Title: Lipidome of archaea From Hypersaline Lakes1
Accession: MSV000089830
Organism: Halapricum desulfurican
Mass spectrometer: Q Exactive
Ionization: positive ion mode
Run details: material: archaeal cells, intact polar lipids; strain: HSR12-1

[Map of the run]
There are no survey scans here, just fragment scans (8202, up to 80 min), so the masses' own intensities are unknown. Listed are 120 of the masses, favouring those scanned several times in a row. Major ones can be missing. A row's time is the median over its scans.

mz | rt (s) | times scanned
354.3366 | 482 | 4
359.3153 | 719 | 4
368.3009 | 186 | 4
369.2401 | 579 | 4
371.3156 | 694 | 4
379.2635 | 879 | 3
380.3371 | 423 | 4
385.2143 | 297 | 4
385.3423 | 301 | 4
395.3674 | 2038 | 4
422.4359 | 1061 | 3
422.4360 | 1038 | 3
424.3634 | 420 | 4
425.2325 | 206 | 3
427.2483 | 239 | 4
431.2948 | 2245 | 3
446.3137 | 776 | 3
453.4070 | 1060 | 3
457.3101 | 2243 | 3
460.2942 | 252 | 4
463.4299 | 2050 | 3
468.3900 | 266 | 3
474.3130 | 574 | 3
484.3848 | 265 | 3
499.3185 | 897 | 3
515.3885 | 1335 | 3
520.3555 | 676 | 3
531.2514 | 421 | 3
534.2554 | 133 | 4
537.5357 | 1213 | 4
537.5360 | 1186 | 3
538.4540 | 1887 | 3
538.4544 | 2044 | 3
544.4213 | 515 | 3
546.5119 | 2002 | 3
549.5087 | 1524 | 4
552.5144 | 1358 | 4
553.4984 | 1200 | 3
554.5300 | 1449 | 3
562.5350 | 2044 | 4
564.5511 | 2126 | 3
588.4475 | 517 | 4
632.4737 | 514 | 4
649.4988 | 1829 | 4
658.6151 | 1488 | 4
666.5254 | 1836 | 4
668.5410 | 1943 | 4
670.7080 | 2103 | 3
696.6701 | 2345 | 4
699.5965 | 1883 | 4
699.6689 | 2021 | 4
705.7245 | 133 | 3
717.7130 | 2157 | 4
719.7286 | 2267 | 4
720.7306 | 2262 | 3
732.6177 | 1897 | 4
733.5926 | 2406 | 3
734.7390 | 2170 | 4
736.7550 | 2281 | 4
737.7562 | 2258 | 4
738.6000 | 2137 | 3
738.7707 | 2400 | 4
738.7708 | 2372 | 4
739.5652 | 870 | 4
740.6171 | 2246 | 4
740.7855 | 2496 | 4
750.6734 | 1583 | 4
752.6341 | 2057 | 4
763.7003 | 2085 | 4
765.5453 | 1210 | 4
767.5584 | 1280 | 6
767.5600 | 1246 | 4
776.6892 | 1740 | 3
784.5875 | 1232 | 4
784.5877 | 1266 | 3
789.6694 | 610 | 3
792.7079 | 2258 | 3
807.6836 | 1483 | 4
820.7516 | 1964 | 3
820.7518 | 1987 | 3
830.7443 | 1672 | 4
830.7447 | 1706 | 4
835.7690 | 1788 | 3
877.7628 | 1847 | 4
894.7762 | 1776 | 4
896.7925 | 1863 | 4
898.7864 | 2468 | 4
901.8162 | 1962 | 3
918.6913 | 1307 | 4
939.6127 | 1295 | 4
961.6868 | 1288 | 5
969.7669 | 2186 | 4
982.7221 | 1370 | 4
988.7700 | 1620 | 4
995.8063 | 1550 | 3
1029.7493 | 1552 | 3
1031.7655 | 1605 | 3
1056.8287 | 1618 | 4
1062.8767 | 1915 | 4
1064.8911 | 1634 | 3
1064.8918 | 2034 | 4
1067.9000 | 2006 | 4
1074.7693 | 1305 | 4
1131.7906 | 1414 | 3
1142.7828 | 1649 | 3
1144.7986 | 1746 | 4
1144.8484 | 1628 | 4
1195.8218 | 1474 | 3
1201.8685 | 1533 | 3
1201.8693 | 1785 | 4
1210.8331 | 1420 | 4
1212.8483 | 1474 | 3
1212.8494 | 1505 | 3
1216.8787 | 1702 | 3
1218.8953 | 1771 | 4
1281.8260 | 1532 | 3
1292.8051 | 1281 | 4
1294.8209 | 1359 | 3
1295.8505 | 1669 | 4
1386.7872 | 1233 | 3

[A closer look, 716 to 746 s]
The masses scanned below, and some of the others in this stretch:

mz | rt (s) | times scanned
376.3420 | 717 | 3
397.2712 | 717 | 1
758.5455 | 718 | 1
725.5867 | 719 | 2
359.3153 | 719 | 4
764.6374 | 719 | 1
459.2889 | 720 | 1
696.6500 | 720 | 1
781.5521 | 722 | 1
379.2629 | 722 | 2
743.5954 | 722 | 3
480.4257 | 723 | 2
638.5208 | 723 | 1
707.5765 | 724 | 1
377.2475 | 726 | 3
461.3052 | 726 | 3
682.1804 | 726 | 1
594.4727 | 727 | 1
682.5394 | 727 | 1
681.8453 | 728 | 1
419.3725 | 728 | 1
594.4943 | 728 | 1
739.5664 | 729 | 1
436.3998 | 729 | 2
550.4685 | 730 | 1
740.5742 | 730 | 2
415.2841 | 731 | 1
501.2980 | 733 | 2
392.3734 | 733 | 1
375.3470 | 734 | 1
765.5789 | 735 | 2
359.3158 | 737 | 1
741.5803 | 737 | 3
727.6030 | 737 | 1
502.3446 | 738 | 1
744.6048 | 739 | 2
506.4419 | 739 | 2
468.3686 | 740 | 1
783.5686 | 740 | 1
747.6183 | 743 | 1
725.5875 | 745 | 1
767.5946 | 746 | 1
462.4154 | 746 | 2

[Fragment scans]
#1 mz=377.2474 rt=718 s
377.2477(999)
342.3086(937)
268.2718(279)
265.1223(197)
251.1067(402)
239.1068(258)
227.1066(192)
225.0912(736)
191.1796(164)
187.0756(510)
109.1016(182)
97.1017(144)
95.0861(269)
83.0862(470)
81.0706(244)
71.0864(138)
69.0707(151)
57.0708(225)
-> Best ion formula, uncertain: C26H33O2+. (p = 0.52).
Chance of each structure for C26H32O2 [M+H]+:
CC(C)=CCCC(C)=CCCC(C)=CCC1=C(C)C(=O)c2ccccc2C1=O 38%
CC(C)=CCCC(C)=CCCC1(C)C=Cc2c(C)c(O)c3ccccc3c2O1 8%
other 54%
Peaks:
57.0708 C4H9+
69.0707 C5H9+
71.0864 C5H11+
81.0706 C6H9+
83.0862 C6H11+
95.0861 C7H11+
97.1017 C7H13+
109.1016 C8H13+
187.0756 C12H11O2+ (C14H22 lost)
191.1796 C14H23+ (C12H10O2 lost)
225.0912 C15H13O2+ (C11H20 lost)
377.2477 C26H33O2+ (precursor)

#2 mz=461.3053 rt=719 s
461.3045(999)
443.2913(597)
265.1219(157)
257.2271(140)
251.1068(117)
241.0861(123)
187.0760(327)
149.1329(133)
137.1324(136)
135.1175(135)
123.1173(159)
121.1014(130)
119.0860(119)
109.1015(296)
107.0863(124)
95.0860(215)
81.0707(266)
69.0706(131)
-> Best ion formula, uncertain: C31H41O3+. (p = 0.70). Likely class: Prenol lipids.
Chance of each structure for C31H40O3 [M+H]+:
CC(C)=CCCC(C)=CCCC1(C)OC1CCC(C)=CCC1=C(C)C(=O)c2ccccc2C1=O 6%
omega-hydroxymenaquinone-4, CC(=CCCC(C)=CCCC(C)=CCCC(C)=CCC1=C(C)C(=O)c2ccccc2C1=O)CO 4%
CC(C)=CCCC(C)=CCCC(C)=CCCC(C)(O)C=CC1=C(C)C(=O)c2ccccc2C1=O 3%
other 87%
Peaks:
69.0706 C5H9+
81.0707 C6H9+
95.0860 C7H11+
107.0863 C8H11+
109.1015 C8H13+
119.0860 C9H11+
121.1014 C9H13+
123.1173 C9H15+
135.1175 C10H15+
137.1324 C10H17+
149.1329 C11H17+
187.0760 C12H11O2+
241.0861 C15H13O3+
257.2271 C19H29+
461.3045 C31H41O3+ (precursor)

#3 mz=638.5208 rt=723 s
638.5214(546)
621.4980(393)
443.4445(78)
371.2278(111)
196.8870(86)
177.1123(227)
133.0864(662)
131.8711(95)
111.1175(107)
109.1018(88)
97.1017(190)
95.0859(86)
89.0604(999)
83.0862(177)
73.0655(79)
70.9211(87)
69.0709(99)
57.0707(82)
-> Likely formula C34H68O9 ([M+NH4]+, ion C34H72NO9+). (p = 0.92). Likely class: Organooxygen compounds.
Chance of each structure for C34H68O9 [M+NH4]+:
CCCCCCCCC=CCCCCCCCCOCCOCCOCCOCCOCCOCCOCCOCCO 53%
CCCCCCCCC=CCCCCCCCCC(O)COCCOCCOCCOCCOCCOCCOCCO 6%
other 41%
Peaks:
57.0707 C4H9+
69.0709 C5H9+
73.0655 C4H9O+
83.0862 C6H11+
95.0859 C7H11+
97.1017 C7H13+
109.1018 C8H13+
111.1175 C8H15+
621.4980 C34H69O9+ (NH3 lost)
638.5214 C34H72NO9+ (precursor)

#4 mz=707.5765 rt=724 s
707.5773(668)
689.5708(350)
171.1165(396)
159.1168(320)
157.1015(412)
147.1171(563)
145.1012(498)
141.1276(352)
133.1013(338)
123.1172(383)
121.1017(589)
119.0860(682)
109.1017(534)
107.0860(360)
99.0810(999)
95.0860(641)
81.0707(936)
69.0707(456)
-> Candidate ion formulas, none certain: C50H75O2+, score 0.66. If right, neutral C50H74O2, [M+H]+. If C50H75O2+: peaks explained: 689.5708 C50H73O+, 159.1168 C12H15+, 157.1015 C12H13+, 147.1171 C11H15+, 145.1012 C11H13+, 141.1276 C9H17O+, 133.1013 C10H13+, 123.1172 C9H15+, 121.1017 C9H13+, 119.0860 C9H11+, 109.1017 C8H13+, 107.0860 C8H11+, 99.0810 C6H11O+, 95.0860 C7H11+, 81.0707 C6H9+, 69.0707 C5H9+. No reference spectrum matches.

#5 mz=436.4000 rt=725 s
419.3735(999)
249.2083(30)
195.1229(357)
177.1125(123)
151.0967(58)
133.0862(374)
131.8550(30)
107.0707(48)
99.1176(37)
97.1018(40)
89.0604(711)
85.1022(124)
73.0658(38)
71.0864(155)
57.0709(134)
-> Ion formula C24H54NO5+; adduct and structure open. (p = 1.00). Likely class: Organooxygen compounds.
Peaks:
57.0709 C4H9+
71.0864 C5H11+
85.1022 C6H13+
107.0707 C4H11O3+
151.0967 C6H15O4+
195.1229 C8H19O5+

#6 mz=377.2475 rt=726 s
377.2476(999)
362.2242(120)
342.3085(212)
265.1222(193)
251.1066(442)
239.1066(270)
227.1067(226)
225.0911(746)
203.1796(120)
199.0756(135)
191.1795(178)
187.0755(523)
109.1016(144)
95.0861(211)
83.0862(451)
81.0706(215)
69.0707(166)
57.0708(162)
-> Best ion formula, uncertain: C26H33O2+. (p = 0.52).
Chance of each structure for C26H32O2 [M+H]+:
CC(C)=CCCC(C)=CCCC(C)=CCC1=C(C)C(=O)c2ccccc2C1=O 38%
CC(C)=CCCC(C)=CCCC1(C)C=Cc2c(C)c(O)c3ccccc3c2O1 8%
other 54%
Peaks:
57.0708 C4H9+
69.0707 C5H9+
81.0706 C6H9+
83.0862 C6H11+
95.0861 C7H11+
109.1016 C8H13+
187.0755 C12H11O2+ (C14H22 lost)
191.1795 C14H23+ (C12H10O2 lost)
199.0756 C13H11O2+ (C13H22 lost)
203.1796 C15H23+ (C11H10O2 lost)
377.2476 C26H33O2+ (precursor)

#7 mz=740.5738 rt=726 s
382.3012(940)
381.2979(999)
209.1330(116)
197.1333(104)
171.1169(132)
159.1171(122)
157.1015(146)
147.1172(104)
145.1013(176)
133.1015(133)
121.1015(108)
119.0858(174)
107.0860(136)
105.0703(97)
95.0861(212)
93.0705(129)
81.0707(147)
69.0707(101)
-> Small ions: 159.1171 C12H15+, 157.1015 C12H13+, 147.1172 C11H15+, 133.1015 C10H13+, 121.1015 C9H13+, 119.0858 C9H11+, 107.0860 C8H11+, 105.0703 C8H9+, 95.0861 C7H11+, 93.0705 C7H9+, 81.0707 C6H9+. No confident formula. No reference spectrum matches.

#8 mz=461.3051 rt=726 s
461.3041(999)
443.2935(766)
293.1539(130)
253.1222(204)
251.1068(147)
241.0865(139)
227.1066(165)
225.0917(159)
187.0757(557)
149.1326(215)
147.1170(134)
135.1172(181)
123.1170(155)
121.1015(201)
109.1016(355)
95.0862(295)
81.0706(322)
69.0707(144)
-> Small ions: 135.1172 C10H15+, 123.1170 C9H15+, 121.1015 C9H13+, 109.1016 C8H13+, 95.0862 C7H11+, 81.0706 C6H9+. No confident formula. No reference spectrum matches.

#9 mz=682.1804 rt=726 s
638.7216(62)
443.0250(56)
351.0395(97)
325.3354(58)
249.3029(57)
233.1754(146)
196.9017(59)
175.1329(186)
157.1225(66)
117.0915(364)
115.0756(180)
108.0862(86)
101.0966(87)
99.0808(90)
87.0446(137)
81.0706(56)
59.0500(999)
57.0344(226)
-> Small ions: 117.0915 C6H13O2+, 115.0756 C6H11O2+, 101.0966 C6H13O+, 99.0808 C6H11O+, 87.0446 C4H7O2+, 81.0706 C6H9+. No confident formula. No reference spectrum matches.

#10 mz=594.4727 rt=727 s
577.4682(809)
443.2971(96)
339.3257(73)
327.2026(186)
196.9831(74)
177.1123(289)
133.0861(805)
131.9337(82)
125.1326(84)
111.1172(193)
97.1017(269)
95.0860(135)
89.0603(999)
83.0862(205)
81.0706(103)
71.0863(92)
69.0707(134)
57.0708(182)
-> Small ions: 133.0861 C6H13O3+, 111.1172 C8H15+, 97.1017 C7H13+, 95.0860 C7H11+, 89.0603 C4H9O2+, 83.0862 C6H11+, 81.0706 C6H9+, 71.0863 C5H11+. Possible markers: 133.0861 (polyethylene glycol unit), 89.0603 (polyethylene glycol unit). No confident formula. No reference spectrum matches.

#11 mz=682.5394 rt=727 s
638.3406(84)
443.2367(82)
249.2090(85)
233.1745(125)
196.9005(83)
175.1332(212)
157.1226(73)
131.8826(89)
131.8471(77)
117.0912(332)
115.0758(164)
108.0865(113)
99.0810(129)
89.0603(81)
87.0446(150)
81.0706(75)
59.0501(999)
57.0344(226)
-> Small ions: 157.1226 C9H17O2+, 117.0912 C6H13O2+, 115.0758 C6H11O2+, 99.0810 C6H11O+, 89.0603 C4H9O2+, 87.0446 C4H7O2+, 81.0706 C6H9+. No confident formula. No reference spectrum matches.

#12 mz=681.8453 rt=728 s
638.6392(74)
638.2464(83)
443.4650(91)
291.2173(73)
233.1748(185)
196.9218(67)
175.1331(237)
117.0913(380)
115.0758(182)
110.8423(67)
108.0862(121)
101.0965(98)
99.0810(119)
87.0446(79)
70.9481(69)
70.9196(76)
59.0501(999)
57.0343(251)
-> Small ions: 117.0913 C6H13O2+, 115.0758 C6H11O2+, 101.0965 C6H13O+, 99.0810 C6H11O+, 87.0446 C4H7O2+. No confident formula. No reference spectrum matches.

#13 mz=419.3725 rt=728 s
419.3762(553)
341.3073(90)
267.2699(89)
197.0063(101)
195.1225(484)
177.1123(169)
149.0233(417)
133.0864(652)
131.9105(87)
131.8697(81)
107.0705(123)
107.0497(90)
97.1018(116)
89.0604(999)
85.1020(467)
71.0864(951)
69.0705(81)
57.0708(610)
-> Likely formula C24H50O5 ([M+H]+, ion C24H51O5+). (p = 0.94). Likely class: Organooxygen compounds.
Chance of each structure for C24H50O5 [M+H]+:
2-[2-[2-(2-hexadecoxyethoxy)ethoxy]ethoxy]ethanol, CCCCCCCCCCCCCCCCOCCOCCOCCOCCO 49%
other 51%
Peaks:
57.0708 C4H9+
69.0705 C5H9+
71.0864 C5H11+
85.1020 C6H13+
97.1018 C7H13+
107.0497 C7H7O+
107.0705 C4H11O3+
341.3073 C21H41O3+
419.3762 C24H51O5+ (precursor)

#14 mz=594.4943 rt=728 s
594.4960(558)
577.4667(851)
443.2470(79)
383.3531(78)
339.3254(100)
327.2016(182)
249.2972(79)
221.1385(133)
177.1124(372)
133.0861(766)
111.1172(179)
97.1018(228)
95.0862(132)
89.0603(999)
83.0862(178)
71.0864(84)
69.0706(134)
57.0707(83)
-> Tentatively CCCCCCCCC=CCCCCCCCCOCCOCCOCCOCCOCCOCCOCCO or a related isomer (C32H64O8, [M+NH4]+). (p = 0.53). Likely class: Organooxygen compounds.
Peaks:
57.0707 C4H9+
69.0706 C5H9+
71.0864 C5H11+
83.0862 C6H11+
95.0862 C7H11+
97.1018 C7H13+
111.1172 C8H15+
594.4960 C32H68NO8+ (precursor)

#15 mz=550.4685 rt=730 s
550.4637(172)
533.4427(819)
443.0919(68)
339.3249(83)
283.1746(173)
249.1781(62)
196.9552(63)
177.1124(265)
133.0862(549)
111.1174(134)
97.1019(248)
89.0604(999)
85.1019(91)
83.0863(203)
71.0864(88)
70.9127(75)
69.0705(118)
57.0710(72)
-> Tentatively CCCCCCCCC=CCCCCCCCCOCCOCCOCCOCCOCCOCCO or a related isomer (C30H60O7, [M+NH4]+). (p = 0.53). Likely class: Organooxygen compounds.
Peaks:
57.0710 C4H9+
69.0705 C5H9+
71.0864 C5H11+
83.0863 C6H11+
85.1019 C6H13+
97.1019 C7H13+
111.1174 C8H15+
533.4427 C30H61O7+ (NH3 lost)

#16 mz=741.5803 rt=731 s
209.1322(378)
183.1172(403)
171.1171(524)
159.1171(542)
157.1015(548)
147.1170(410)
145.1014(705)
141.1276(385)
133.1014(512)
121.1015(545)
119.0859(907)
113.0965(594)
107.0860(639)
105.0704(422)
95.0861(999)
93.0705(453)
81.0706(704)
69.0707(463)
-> Small ions: 171.1171 C13H15+, 157.1015 C12H13+, 145.1014 C11H13+, 141.1276 C9H17O+, 133.1014 C10H13+, 121.1015 C9H13+, 119.0859 C9H11+, 113.0965 C7H13O+, 107.0860 C8H11+, 105.0704 C8H9+, 95.0861 C7H11+, 93.0705 C7H9+, 81.0706 C6H9+, 69.0707 C5H9+. No confident formula. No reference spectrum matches.

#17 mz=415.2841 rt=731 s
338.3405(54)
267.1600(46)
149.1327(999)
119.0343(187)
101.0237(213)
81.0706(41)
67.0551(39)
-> Likely formula C26H38O4 ([M+H]+, ion C26H39O4+). (p = 0.75).
Chance of each structure for C26H38O4 [M+H]+:
bis(8-tricyclo[5.2.1.02,6]decanylmethyl) butanedioate, O=C(CCC(=O)OCC1CC2CC1C1CCCC21)OCC1CC2CC1C1CCCC21 13%
bis(1-adamantylmethyl) butanedioate, O=C(CCC(=O)OCC12CC3CC(CC(C3)C1)C2)OCC12CC3CC(CC(C3)C1)C2 8%
other 79%
Peaks:
81.0706 C6H9+
101.0237 C4H5O3+
119.0343 C4H7O4+
149.1327 C11H17+
267.1600 C15H23O4+ (C11H16 lost)

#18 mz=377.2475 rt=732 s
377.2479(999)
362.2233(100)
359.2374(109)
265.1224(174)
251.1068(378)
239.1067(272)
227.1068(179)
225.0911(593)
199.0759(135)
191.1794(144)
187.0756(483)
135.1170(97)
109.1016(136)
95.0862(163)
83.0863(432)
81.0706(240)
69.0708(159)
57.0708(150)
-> Best ion formula, uncertain: C26H33O2+. (p = 0.52).
Chance of each structure for C26H32O2 [M+H]+:
CC(C)=CCCC(C)=CCCC(C)=CCC1=C(C)C(=O)c2ccccc2C1=O 38%
CC(C)=CCCC(C)=CCCC1(C)C=Cc2c(C)c(O)c3ccccc3c2O1 8%
other 54%
Peaks:
57.0708 C4H9+
69.0708 C5H9+
81.0706 C6H9+
83.0863 C6H11+
95.0862 C7H11+
109.1016 C8H13+
135.1170 C10H15+
187.0756 C12H11O2+ (C14H22 lost)
191.1794 C14H23+ (C12H10O2 lost)
199.0759 C13H11O2+ (C13H22 lost)
225.0911 C15H13O2+ (C11H20 lost)
227.1068 C15H15O2+ (C11H18 lost)
377.2479 C26H33O2+ (precursor)

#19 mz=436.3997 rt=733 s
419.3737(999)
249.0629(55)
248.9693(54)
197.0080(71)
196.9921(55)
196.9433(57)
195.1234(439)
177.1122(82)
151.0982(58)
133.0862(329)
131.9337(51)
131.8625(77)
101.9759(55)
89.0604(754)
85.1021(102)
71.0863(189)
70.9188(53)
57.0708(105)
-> Elutes with scan 13, and the two masses fit one molecule, C24H50O5, as [M+H]+ there and [M+NH4]+ here. The ion is then C24H54NO5+.
Peaks:
57.0708 C4H9+
71.0863 C5H11+
85.1021 C6H13+
151.0982 C6H15O4+
195.1234 C8H19O5+

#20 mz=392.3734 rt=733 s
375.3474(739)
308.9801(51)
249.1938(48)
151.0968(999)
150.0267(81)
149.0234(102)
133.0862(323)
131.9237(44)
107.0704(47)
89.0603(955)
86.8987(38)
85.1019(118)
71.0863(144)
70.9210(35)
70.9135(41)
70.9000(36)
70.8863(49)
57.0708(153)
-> Tentatively 2-[2-(2-hexadecoxyethoxy)ethoxy]ethanol, CCCCCCCCCCCCCCCCOCCOCCOCCO or a related isomer (C22H46O4, [M+NH4]+). (p = 0.69). Likely class: Organooxygen compounds.
Peaks:
57.0708 C4H9+
71.0863 C5H11+
85.1019 C6H13+
107.0704 C4H11O3+
151.0968 C6H15O4+

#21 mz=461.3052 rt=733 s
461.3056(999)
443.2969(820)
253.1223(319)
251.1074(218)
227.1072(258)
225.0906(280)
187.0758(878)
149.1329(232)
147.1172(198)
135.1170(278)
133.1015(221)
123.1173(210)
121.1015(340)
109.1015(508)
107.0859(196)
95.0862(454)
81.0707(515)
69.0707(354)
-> Best ion formula, uncertain: C31H41O3+. (p = 0.77). Likely class: Prenol lipids.
Peaks:
69.0707 C5H9+
81.0707 C6H9+
95.0862 C7H11+
107.0859 C8H11+
109.1015 C8H13+
121.1015 C9H13+
123.1173 C9H15+
133.1015 C10H13+
135.1170 C10H15+
147.1172 C11H15+
149.1329 C11H17+
187.0758 C12H11O2+
227.1072 C15H15O2+
251.1074 C17H15O2+
443.2969 C31H39O2+ (H2O lost)
461.3056 C31H41O3+ (precursor)

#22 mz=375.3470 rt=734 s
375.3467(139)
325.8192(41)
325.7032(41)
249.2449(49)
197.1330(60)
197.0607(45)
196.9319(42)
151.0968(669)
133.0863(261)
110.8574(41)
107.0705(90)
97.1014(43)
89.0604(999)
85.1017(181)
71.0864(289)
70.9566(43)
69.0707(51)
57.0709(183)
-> Elutes with scan 20, and the two masses fit one molecule, C22H46O4, as [M+NH4]+ there and [M+H]+ here. Tentatively 2-[2-(2-hexadecoxyethoxy)ethoxy]ethanol, CCCCCCCCCCCCCCCCOCCOCCOCCO or a related isomer (C22H46O4, [M+H]+). (p = 0.67). Likely class: Organooxygen compounds.
Peaks:
57.0709 C4H9+
69.0707 C5H9+
71.0864 C5H11+
85.1017 C6H13+
97.1014 C7H13+
107.0705 C4H11O3+
151.0968 C6H15O4+
375.3467 C22H47O4+ (precursor)

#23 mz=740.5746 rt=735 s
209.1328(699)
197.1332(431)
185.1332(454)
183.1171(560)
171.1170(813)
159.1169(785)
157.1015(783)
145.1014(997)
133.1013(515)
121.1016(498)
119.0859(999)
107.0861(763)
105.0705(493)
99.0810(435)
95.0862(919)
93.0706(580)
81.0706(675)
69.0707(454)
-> Small ions: 157.1015 C12H13+, 145.1014 C11H13+, 133.1013 C10H13+, 121.1016 C9H13+, 119.0859 C9H11+, 107.0861 C8H11+, 105.0705 C8H9+, 99.0810 C6H11O+, 95.0862 C7H11+, 93.0706 C7H9+, 81.0706 C6H9+. No confident formula. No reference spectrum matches.

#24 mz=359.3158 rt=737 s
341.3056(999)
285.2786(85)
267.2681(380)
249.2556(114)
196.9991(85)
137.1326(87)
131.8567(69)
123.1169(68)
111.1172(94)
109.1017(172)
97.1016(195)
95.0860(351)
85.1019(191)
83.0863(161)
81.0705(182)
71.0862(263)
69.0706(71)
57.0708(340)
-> Probably MG 18:0, C21H42O4, as [M+H]+. (p = 0.74).
Peaks:
57.0708 C4H9+
69.0706 C5H9+
71.0862 C5H11+
81.0705 C6H9+
83.0863 C6H11+
85.1019 C6H13+
95.0860 C7H11+
97.1016 C7H13+
109.1017 C8H13+
111.1172 C8H15+
123.1169 C9H15+
137.1326 C10H17+
341.3056 C21H41O3+ (H2O lost)

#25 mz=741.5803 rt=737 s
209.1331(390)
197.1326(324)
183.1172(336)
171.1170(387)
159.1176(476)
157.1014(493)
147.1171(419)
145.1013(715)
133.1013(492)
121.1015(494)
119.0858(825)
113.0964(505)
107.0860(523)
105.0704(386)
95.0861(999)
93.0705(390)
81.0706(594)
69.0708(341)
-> Small ions: 159.1176 C12H15+, 147.1171 C11H15+, 121.1015 C9H13+, 119.0858 C9H11+, 113.0964 C7H13O+, 107.0860 C8H11+, 105.0704 C8H9+, 95.0861 C7H11+, 93.0705 C7H9+, 81.0706 C6H9+. No confident formula. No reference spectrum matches.

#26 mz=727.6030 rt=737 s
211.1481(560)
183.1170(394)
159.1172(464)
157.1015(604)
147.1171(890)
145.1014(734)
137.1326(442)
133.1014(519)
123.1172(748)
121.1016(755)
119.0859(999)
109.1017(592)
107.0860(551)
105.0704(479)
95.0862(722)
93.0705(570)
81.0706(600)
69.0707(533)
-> Best ion formula, uncertain: C50H79O3+. (p = 0.53).
Chance of each structure for C50H78O3 [M+H]+:
CC(C)=CCC(CCC(C)=CC=CC(C)=CC=CC(C)=CC=CC=C(C)C=CC=C(C)C=CC=C(C)CCC(CCC(C)(C)O)C(C)(C)O)C(C)(C)O (in silico) 17%
other 83%
Peaks:
69.0707 C5H9+
81.0706 C6H9+
93.0705 C7H9+
95.0862 C7H11+
105.0704 C8H9+
107.0860 C8H11+
109.1017 C8H13+
119.0859 C9H11+
121.1016 C9H13+
123.1172 C9H15+
133.1014 C10H13+
137.1326 C10H17+
145.1014 C11H13+
147.1171 C11H15+
157.1015 C12H13+
159.1172 C12H15+
183.1170 C14H15+

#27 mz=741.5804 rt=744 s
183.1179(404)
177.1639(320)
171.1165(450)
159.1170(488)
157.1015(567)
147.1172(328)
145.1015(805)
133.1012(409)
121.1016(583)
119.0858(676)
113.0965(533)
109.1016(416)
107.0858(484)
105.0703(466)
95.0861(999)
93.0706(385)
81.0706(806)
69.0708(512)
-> Small ions: 157.1015 C12H13+, 147.1172 C11H15+, 145.1015 C11H13+, 121.1016 C9H13+, 119.0858 C9H11+, 113.0965 C7H13O+, 109.1016 C8H13+, 107.0858 C8H11+, 105.0703 C8H9+, 95.0861 C7H11+, 93.0706 C7H9+, 81.0706 C6H9+. No confident formula. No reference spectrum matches.

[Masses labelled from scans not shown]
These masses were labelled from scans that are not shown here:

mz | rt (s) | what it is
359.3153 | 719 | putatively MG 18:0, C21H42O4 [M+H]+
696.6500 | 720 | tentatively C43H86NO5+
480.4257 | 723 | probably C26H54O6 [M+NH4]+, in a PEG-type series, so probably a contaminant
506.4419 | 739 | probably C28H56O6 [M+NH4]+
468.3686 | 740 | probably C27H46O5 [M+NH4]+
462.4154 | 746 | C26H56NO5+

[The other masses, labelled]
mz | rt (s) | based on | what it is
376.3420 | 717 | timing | probably [M+NH4]+ of the molecule that gives 359.3153 (putatively MG 18:0)
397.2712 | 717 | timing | probably [M+K]+ of the molecule that gives 359.3153 (putatively MG 18:0)
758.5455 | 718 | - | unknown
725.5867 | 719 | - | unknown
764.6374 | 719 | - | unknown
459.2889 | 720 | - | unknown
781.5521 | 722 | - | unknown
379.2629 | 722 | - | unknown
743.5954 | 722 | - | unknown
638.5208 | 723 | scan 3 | probably C34H68O9 [M+NH4]+
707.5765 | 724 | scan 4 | unknown
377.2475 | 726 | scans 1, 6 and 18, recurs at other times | tentatively C26H33O2+ (perhaps background, or a peak's tail)
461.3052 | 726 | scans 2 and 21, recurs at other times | tentatively C31H41O3+ (perhaps background, or a peak's tail)
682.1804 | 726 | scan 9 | unknown
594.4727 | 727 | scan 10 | unknown
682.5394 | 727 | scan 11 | unknown
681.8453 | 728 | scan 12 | unknown
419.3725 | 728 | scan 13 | probably C24H50O5 [M+H]+
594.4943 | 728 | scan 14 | tentatively CCCCCCCCC=CCCCCCCCCOCCOCCOCCOCCOCCOCCOCCO or an isomer, C32H64O8 [M+NH4]+, usually a lab contaminant
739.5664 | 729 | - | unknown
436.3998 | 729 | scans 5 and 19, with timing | probably [M+NH4]+ of the molecule that gives 419.3725 (C24H50O5)
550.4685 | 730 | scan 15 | tentatively CCCCCCCCC=CCCCCCCCCOCCOCCOCCOCCOCCOCCO or an isomer, C30H60O7 [M+NH4]+, usually a lab contaminant
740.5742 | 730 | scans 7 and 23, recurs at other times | unknown (perhaps background, or a peak's tail)
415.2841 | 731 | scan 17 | probably C26H38O4 [M+H]+
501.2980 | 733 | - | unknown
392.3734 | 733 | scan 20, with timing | probably [M+NH4]+ of the molecule that gives 375.3470 (tentatively 2-[2-(2-hexadecoxyethoxy)ethoxy]ethanol or an isomer), usually a lab contaminant
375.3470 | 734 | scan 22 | tentatively 2-[2-(2-hexadecoxyethoxy)ethoxy]ethanol or an isomer, C22H46O4 [M+H]+, usually a lab contaminant
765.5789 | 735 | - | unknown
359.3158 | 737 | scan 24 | likely MG 18:0, C21H42O4 [M+H]+
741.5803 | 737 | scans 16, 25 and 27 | unknown
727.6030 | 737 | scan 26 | tentatively C50H79O3+
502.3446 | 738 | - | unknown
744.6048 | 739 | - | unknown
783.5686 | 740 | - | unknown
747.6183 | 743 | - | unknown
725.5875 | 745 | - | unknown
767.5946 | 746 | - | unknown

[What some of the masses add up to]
- At 719 s, 3 masses probably come from one molecule, putatively MG 18:0 (C21H42O4): 359.3153 [M+H]+, 376.3420 [M+NH4]+ and 397.2712 [M+K]+.
- At 728 s, 2 masses probably come from one molecule, C24H50O5: 419.3725 [M+H]+ and 436.3998 [M+NH4]+.
- At 734 s, 2 masses probably come from one molecule, tentatively 2-[2-(2-hexadecoxyethoxy)ethoxy]ethanol or an isomer (C22H46O4), usually a lab contaminant: 375.3470 [M+H]+ and 392.3734 [M+NH4]+.